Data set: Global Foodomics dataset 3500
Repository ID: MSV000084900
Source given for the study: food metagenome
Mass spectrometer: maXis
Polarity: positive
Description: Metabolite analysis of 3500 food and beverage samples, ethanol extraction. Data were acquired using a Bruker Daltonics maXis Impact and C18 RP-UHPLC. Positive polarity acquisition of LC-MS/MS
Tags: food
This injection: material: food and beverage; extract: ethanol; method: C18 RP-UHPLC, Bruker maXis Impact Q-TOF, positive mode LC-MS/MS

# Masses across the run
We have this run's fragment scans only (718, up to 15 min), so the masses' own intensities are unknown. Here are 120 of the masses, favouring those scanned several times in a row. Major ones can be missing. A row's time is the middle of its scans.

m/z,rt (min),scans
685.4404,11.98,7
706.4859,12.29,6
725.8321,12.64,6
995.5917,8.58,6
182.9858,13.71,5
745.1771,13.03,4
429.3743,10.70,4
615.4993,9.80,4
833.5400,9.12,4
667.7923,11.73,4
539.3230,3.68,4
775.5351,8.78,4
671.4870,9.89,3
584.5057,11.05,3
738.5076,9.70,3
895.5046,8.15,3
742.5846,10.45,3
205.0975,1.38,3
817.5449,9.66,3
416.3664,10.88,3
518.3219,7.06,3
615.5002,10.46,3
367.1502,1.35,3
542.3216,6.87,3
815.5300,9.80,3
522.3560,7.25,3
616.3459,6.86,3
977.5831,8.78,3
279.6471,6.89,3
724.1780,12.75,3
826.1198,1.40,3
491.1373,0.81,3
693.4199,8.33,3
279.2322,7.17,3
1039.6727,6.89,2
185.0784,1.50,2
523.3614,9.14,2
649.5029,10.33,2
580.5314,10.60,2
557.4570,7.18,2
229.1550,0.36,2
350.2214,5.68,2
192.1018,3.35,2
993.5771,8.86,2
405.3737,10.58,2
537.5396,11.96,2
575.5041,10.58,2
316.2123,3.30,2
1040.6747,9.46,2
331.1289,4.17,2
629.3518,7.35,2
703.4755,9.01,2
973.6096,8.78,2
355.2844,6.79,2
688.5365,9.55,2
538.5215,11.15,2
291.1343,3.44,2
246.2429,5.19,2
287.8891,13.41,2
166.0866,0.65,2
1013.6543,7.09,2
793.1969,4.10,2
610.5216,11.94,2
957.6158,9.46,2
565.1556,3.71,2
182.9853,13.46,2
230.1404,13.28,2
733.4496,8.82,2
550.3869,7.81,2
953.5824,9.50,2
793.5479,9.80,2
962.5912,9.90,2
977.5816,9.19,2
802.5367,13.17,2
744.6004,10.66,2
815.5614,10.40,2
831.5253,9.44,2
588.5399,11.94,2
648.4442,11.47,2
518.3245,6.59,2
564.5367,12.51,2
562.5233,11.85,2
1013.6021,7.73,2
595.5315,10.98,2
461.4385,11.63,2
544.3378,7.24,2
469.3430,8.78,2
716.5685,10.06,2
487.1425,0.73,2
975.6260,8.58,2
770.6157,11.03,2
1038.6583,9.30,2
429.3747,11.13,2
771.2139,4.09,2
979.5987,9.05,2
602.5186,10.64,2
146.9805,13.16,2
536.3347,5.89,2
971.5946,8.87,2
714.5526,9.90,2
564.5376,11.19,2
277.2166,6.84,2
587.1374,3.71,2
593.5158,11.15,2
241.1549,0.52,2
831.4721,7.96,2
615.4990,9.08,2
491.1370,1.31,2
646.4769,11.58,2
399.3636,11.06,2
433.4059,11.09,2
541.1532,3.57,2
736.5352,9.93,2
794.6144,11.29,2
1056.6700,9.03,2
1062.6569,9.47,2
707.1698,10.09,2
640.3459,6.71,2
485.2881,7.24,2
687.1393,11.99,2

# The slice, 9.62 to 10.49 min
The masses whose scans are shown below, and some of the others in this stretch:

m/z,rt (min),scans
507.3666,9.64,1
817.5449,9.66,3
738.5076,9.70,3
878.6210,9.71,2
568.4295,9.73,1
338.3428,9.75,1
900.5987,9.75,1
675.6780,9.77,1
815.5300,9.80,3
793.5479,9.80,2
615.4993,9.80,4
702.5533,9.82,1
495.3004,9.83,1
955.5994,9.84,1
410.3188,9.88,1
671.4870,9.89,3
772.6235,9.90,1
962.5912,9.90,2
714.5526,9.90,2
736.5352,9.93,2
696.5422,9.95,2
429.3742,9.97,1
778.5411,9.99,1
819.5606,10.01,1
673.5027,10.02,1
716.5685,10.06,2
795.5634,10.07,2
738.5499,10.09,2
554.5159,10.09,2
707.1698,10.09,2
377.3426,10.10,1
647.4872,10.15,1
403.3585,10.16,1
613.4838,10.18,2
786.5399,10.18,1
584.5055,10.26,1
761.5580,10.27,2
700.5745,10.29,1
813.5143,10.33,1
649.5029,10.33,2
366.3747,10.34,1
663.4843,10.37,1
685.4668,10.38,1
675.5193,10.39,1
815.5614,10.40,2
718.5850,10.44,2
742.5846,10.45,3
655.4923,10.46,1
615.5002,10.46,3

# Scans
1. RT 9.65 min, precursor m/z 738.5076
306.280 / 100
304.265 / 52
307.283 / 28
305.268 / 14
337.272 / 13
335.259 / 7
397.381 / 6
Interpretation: C41H73NO8P+; most likely C41H72NO8P as [M+H]+. No structure assigned.
Peaks: 304.265 C20H34NO+; 306.280 C20H36NO+; 335.259 C21H35O3+
Candidates for C41H72NO8P [M+H]+, with the chance of each: CCC=CCC=CCC=CCCCCCCCC(=O)OCC(O)COP(=O)(O)OCCNC(=O)CCCCCCCC=CCC=CCCCCC 0.50; none of these 0.50

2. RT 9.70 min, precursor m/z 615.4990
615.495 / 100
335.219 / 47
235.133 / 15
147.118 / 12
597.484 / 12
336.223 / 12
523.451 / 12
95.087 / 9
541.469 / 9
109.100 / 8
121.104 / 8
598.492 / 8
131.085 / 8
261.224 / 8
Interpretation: Fragments with one fitting formula: 147.118 C11H15+. No formula scored well. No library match.

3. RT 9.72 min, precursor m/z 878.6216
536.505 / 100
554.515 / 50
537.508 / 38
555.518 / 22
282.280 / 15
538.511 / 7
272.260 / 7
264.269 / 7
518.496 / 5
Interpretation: Tentatively the lipid Hex2Cer 34:1;O3 (C46H87NO14, [M+H]+).
Peaks: 264.269 C18H34N+; 272.260 C16H34NO2+; 282.280 C18H36NO+; 518.496 C34H64NO2+; 536.505 C34H66NO3+; 554.515 C34H68NO4+

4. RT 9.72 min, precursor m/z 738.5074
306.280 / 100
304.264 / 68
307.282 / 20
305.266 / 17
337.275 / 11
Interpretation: Best ion formula, uncertain: C41H73NO8P+.
Peaks: 304.264 C20H34NO+; 306.280 C20H36NO+; 337.275 C21H37O3+

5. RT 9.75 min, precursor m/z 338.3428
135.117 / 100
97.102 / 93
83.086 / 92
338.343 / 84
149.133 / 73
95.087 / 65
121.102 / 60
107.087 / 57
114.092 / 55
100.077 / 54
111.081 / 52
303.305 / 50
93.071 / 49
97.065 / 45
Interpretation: Ion formula C22H44NO+; adduct and structure open.
Peaks: 83.086 C6H11+; 93.071 C7H9+; 95.087 C7H11+; 97.065 C6H9O+; 97.102 C7H13+; 100.077 C5H10NO+; 107.087 C8H11+; 111.081 C7H11O+; 114.092 C6H12NO+; 121.102 C9H13+; 135.117 C10H15+; 149.133 C11H17+; 303.305 C22H39+ (H2O + NH3 lost); 338.343 precursor

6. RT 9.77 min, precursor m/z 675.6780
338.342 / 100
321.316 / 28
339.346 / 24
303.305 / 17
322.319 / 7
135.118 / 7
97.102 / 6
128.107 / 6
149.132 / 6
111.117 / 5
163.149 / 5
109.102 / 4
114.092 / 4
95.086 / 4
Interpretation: Ion formula C44H87N2O2+; adduct and structure open.
Peaks: 95.086 C7H11+; 97.102 C7H13+; 109.102 C8H13+; 111.117 C8H15+; 114.092 C6H12NO+; 128.107 C7H14NO+; 135.118 C10H15+; 149.132 C11H17+; 163.149 C12H19+; 303.305 C22H39+; 321.316 C22H41O+; 338.342 C22H44NO+

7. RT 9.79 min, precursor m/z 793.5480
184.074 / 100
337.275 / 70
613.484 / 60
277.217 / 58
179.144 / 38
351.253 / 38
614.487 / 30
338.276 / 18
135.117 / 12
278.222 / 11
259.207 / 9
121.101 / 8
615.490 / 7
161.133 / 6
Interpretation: Losses from the precursor: C6H12O6 to 613.484. Fragments with one fitting formula: 161.133 C12H17+, 135.117 C10H15+, 121.101 C9H13+. No formula scored well. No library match.

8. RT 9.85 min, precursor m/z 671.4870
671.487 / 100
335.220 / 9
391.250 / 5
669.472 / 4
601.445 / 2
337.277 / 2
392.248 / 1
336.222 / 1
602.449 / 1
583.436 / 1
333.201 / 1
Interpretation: Best ion formula, uncertain: C39H68NaO7+.
Peaks: 335.220 C18H32NaO4+; 391.250 C23H35O5+; 601.445 C35H62NaO6+ (C4H6O lost); 671.487 precursor

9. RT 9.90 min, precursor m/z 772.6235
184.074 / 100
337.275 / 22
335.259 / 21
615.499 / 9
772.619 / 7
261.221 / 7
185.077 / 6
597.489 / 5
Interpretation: [M+H]+ of PC O-36:2, C44H86NO7P (rule-based lipid annotation). Sum composition; the individual chains are not resolved.
Peaks: 184.074 C5H15NO4P+; 261.221 C18H29O+; 335.259 C21H35O3+; 337.275 C21H37O3+; 597.489 C32H70O7P+; 772.619 precursor

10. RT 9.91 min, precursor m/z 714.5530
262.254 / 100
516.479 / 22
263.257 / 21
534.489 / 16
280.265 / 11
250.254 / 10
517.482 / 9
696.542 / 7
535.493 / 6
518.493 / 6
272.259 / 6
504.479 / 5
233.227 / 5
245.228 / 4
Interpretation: Tentatively the lipid HexCer 34:2;O3 (C40H75NO9, [M+H]+).
Peaks: 233.227 C17H29+; 245.228 C18H29+; 250.254 C17H32N+; 262.254 C18H32N+; 272.259 C16H34NO2+; 280.265 C18H34NO+; 504.479 C33H62NO2+; 516.479 C34H62NO2+; 518.493 C34H64NO2+; 534.489 C34H64NO3+; 696.542 C40H74NO8+ (H2O lost)

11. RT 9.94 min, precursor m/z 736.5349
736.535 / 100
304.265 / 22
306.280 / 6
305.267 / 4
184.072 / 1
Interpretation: Comes out with scan 10, and the two masses fit one molecule, C40H75NO9, as [M+H]+ there and [M+Na]+ here. Tentatively the lipid HexCer 34:2;O3 (C40H75NO9, [M+Na]+). This scan alone may not settle the call.
Peaks: 304.265 C20H34NO+; 306.280 C20H36NO+; 736.535 precursor

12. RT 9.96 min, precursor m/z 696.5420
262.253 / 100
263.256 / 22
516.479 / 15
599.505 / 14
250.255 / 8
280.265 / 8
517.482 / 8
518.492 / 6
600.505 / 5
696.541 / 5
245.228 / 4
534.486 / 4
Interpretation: Comes out with scan 10, and the two masses fit one molecule, C40H75NO9, as [M+H]+ there and [M+H-H2O]+ here. The ion is then C40H74NO8+.
Peaks: 245.228 C18H29+; 250.255 C17H32N+; 262.253 C18H32N+; 280.265 C18H34NO+; 516.479 C34H62NO2+; 599.505 C39H67O4+

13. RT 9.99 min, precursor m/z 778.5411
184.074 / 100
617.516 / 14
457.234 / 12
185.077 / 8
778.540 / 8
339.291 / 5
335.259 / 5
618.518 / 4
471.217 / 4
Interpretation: PC 36:6, C44H76NO8P, [M+H]+; phosphatidylcholine by its class-specific fragments. Only the total of carbons and double bonds is known.
Peaks: 184.074 C5H15NO4P+; 335.259 C21H35O3+; 339.291 C21H39O3+; 471.217 C23H36O8P+; 617.516 C39H69O5+; 778.540 precursor

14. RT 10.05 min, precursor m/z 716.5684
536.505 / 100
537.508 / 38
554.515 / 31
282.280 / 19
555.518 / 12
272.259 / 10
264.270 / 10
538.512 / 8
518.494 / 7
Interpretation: C40H78NO9+; most likely C40H77NO9 as [M+H]+. No structure assigned. Likely class: Sphingolipids.
Peaks: 264.270 C18H34N+; 272.259 C16H34NO2+; 282.280 C18H36NO+; 518.494 C34H64NO2+; 536.505 C34H66NO3+; 554.515 C34H68NO4+

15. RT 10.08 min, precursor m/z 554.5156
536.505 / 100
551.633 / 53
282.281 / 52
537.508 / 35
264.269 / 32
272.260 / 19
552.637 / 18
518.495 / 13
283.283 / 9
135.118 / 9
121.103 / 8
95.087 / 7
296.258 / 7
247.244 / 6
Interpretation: C34H68NO4+; most likely C34H67NO4 as [M+H]+. No structure assigned.
Peaks: 95.087 C7H11+; 121.103 C9H13+; 135.118 C10H15+; 247.244 C18H31+; 264.269 C18H34N+; 272.260 C16H34NO2+; 282.281 C18H36NO+; 518.495 C34H64NO2+ (2 H2O lost); 536.505 C34H66NO3+ (H2O lost)

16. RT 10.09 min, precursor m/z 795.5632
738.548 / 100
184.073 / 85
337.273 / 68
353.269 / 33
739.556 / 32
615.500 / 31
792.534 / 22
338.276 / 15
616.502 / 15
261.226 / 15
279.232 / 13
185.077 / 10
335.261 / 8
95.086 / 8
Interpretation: Losses from the precursor: C6H12O6 to 615.500. Fragments with one fitting formula: 95.086 C7H11+. No formula scored well. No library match.

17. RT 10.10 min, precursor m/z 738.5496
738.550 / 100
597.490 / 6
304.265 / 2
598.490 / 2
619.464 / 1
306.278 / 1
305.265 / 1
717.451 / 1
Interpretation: Elutes with scan 14, and the two masses fit one molecule, C40H77NO9, as [M+H]+ there and [M+Na]+ here. The ion is then C40H77NNaO9+.
Peaks: 304.265 C20H34NO+; 306.278 C18H37NNaO+; 738.550 precursor

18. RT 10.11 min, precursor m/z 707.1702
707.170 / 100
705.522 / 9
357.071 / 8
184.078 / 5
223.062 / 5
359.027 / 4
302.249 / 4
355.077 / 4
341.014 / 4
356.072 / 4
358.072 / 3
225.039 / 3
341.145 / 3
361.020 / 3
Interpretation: Likely siloxane background ion. This scan alone may not settle the call.

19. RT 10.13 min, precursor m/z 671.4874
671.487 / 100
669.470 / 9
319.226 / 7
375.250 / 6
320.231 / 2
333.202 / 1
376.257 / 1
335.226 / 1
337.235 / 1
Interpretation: Best ion formula, uncertain: C39H68NaO7+.

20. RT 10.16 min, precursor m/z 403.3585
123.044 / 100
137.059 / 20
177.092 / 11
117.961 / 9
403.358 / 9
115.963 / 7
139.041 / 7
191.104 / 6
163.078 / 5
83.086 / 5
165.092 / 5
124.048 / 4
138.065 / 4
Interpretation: Fragments with one fitting formula: 165.092 C10H13O2+, 123.044 C7H7O2+, 83.086 C6H11+. No formula scored well. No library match.

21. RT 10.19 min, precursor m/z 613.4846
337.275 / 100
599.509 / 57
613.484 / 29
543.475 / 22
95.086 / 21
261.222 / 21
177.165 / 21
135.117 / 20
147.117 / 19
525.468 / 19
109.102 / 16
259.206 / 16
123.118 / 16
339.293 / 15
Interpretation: C39H65O5+; most likely C39H64O5 as [M+H]+. No structure assigned.
Peaks: 95.086 C7H11+; 109.102 C8H13+; 123.118 C9H15+; 135.117 C10H15+; 147.117 C11H15+; 177.165 C13H21+; 259.206 C18H27O+; 261.222 C18H29O+; 337.275 C21H37O3+; 525.468 C36H61O2+ (C3H4O3 lost); 613.484 precursor

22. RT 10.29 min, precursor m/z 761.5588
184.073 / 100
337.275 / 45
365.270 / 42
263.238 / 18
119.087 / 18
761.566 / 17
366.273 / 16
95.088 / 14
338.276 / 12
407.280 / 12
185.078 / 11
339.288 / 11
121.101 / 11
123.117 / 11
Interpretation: Fragments with one fitting formula: 121.101 C9H13+. No formula scored well. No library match.

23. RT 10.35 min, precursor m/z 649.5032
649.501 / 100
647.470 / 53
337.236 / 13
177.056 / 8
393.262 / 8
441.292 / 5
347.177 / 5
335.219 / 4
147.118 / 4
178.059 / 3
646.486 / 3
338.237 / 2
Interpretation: Best ion formula, uncertain: C37H70NaO7+. This scan alone may not settle the call.

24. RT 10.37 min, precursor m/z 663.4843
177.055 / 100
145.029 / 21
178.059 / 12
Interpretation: Ion formula C39H67O8+; adduct and structure open.
Peaks: 145.029 C9H5O2+; 177.055 C10H9O3+

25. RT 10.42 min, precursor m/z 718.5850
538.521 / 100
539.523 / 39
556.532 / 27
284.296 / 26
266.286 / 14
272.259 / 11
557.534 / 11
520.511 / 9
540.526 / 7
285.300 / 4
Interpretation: Probably HexCer 34:0;O3, C40H79NO9, as [M+H]+.
Peaks: 266.286 C18H36N+; 272.259 C16H34NO2+; 284.296 C18H38NO+; 520.511 C34H66NO2+; 538.521 C34H68NO3+; 556.532 C34H70NO4+

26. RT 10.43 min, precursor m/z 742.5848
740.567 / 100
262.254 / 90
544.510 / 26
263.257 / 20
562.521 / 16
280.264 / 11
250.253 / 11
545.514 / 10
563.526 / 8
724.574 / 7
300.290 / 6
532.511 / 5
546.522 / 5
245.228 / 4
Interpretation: Ion formula C42H80NO9+; adduct and structure open.
Peaks: 245.228 C18H29+; 250.253 C17H32N+; 262.254 C18H32N+; 280.264 C18H34NO+; 300.290 C18H38NO2+; 532.511 C35H66NO2+; 544.510 C36H66NO2+; 562.521 C36H68NO3+; 724.574 C42H78NO8+ (H2O lost)

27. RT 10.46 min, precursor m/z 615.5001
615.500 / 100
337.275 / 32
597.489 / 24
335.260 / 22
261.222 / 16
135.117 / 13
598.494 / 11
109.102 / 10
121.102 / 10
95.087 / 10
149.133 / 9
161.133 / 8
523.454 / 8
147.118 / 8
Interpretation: Ion formula C39H67O5+; adduct and structure open.
Peaks: 95.087 C7H11+; 109.102 C8H13+; 121.102 C9H13+; 135.117 C10H15+; 147.118 C11H15+; 149.133 C11H17+; 161.133 C12H17+; 261.222 C18H29O+; 335.260 C21H35O3+; 337.275 C21H37O3+; 523.454 C36H59O2+ (C3H8O3 lost); 597.489 C39H65O4+ (H2O lost); 615.500 precursor

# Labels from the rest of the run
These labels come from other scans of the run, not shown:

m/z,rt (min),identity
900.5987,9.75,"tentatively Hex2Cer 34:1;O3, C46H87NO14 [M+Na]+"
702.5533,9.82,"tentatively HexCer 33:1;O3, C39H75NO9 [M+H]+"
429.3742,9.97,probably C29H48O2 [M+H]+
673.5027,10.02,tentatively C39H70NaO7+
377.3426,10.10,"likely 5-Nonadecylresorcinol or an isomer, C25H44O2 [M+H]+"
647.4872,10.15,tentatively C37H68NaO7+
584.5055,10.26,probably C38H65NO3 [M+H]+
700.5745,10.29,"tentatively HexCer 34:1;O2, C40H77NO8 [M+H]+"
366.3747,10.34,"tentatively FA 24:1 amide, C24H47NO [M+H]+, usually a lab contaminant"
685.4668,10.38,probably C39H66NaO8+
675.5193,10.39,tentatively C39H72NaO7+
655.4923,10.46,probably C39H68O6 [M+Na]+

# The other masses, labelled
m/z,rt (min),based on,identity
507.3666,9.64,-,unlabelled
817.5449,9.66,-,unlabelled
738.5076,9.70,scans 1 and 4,probably C41H72NO8P [M+H]+
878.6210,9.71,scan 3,"tentatively Hex2Cer 34:1;O3, C46H87NO14 [M+H]+"
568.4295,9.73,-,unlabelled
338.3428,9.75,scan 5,C22H44NO+
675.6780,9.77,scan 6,C44H87N2O2+
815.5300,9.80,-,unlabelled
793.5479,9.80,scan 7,unlabelled
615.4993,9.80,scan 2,unlabelled
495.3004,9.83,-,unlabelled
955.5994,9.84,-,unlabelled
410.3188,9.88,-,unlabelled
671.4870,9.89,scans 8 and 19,tentatively C39H68NaO7+
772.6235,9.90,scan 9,"PC O-36:2, C44H86NO7P [M+H]+"
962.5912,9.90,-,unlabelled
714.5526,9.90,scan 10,"tentatively HexCer 34:2;O3, C40H75NO9 [M+H]+"
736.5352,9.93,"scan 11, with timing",probably [M+Na]+ of the molecule that gives 714.5526 (tentatively HexCer 34:2;O3)
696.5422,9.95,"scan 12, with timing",probably [M+H-H2O]+ of the molecule that gives 714.5526 (tentatively HexCer 34:2;O3)
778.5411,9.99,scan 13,"PC 36:6, C44H76NO8P [M+H]+"
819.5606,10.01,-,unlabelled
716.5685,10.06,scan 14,probably C40H77NO9 [M+H]+
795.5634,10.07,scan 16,unlabelled
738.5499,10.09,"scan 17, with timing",probably [M+Na]+ of the molecule that gives 716.5685 (C40H77NO9)
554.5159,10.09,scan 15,probably C34H67NO4 [M+H]+
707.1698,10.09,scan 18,probably a siloxane background ion
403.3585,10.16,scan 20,unlabelled
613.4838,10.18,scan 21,probably C39H64O5 [M+H]+
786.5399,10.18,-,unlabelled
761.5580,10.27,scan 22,unlabelled
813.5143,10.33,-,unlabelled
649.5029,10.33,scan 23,tentatively C37H70NaO7+
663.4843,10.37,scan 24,C39H67O8+
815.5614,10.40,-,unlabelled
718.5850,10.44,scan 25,"likely HexCer 34:0;O3, C40H79NO9 [M+H]+"
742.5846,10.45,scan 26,C42H80NO9+
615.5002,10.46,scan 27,C39H67O5+

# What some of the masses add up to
- At 9.90 min, 3 masses probably come from one molecule, tentatively HexCer 34:2;O3 (C40H75NO9): 714.5526 [M+H]+, 736.5352 [M+Na]+ and 696.5422 [M+H-H2O]+.
- At 10.06 min, 2 masses probably come from one molecule, C40H77NO9: 716.5685 [M+H]+ and 738.5499 [M+Na]+.